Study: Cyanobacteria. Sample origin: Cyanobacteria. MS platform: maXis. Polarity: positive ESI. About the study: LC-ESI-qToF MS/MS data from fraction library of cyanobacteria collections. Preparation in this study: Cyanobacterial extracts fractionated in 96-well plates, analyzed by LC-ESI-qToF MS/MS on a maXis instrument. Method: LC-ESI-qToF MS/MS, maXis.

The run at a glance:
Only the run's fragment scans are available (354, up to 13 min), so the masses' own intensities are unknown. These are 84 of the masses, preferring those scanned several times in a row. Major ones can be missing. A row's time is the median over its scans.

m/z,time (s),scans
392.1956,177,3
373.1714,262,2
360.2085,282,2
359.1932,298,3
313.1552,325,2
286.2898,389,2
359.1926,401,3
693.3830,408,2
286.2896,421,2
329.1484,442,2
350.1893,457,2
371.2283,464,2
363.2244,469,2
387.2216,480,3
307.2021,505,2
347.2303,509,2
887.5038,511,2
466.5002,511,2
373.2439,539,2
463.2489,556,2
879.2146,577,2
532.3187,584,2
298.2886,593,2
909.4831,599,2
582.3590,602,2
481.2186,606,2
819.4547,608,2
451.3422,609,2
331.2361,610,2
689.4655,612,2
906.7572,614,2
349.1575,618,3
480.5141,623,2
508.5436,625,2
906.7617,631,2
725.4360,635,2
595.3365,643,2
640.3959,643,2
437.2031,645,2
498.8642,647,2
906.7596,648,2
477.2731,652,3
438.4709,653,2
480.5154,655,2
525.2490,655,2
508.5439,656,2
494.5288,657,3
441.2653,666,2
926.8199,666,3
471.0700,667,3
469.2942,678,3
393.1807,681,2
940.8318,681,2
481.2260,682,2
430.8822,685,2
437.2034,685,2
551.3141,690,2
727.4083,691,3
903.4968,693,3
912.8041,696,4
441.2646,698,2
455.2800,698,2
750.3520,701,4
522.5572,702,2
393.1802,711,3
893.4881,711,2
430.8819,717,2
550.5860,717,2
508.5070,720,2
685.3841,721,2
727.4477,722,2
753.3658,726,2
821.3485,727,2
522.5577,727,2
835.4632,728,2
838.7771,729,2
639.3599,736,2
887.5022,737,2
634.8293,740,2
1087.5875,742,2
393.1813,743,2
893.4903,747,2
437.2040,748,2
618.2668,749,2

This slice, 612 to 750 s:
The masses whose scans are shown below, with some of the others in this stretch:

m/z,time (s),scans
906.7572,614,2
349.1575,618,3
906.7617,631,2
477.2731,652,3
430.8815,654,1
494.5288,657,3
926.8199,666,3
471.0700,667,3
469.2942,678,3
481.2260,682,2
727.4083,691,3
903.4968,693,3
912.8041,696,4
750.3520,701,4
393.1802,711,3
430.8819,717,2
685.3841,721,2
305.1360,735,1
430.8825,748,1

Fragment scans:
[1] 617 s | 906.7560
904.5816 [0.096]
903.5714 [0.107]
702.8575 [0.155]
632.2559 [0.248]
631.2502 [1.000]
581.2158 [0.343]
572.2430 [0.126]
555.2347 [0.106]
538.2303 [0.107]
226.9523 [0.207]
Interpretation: Tentative composition C58H100NO6+. Some main peaks are unassigned, so the spectrum may be mixed.

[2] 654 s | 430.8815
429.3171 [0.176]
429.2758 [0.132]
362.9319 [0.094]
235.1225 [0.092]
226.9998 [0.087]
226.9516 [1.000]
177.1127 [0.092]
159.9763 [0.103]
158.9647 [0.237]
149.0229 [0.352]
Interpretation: Reads as inorganic or metal-containing ion. A better scan would help confirm this. Confidence 0.71.

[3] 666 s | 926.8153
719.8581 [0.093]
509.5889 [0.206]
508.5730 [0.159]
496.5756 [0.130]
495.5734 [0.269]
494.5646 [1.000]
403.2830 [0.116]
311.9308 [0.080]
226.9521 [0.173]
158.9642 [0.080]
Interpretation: Tentative composition C59H108NO6+. Confidence 0.75. Class: Glycerolipids.
Peak assignments:
403.2830 = C25H39O4+
494.5646 = C34H72N+

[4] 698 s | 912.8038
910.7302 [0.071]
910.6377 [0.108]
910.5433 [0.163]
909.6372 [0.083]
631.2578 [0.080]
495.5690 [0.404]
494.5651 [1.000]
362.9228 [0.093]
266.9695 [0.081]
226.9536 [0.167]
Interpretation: Tentative composition C58H106NO6+. Confidence 0.75.
Peak assignments:
494.5651 = C34H72N+

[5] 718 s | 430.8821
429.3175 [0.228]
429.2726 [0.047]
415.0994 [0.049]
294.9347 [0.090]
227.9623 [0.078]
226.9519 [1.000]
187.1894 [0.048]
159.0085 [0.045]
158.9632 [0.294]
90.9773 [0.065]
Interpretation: Reads as inorganic or metal-containing ion. A better scan would help confirm this. Confidence 0.70.

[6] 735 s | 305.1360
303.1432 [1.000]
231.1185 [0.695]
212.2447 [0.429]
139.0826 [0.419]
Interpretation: Tentative composition C15H22NaO5+.

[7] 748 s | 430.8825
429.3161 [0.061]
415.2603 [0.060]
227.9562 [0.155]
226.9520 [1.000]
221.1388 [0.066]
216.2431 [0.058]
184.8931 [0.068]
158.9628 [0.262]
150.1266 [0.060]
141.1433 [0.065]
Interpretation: Reads as inorganic or metal-containing ion. Confidence 0.80.

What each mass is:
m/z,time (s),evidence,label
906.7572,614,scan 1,tentatively C58H100NO6+ (the spectrum may be mixed)
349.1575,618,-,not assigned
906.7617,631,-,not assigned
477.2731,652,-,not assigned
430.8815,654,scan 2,probably an inorganic or metal-containing ion
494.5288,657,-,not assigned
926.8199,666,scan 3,tentatively C59H108NO6+
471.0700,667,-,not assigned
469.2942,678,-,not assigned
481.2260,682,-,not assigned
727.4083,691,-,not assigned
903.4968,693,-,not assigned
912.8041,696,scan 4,tentatively C58H106NO6+
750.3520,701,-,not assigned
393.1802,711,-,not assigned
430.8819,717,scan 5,probably an inorganic or metal-containing ion
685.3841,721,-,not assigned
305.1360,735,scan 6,tentatively C15H22NaO5+
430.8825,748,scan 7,probably an inorganic or metal-containing ion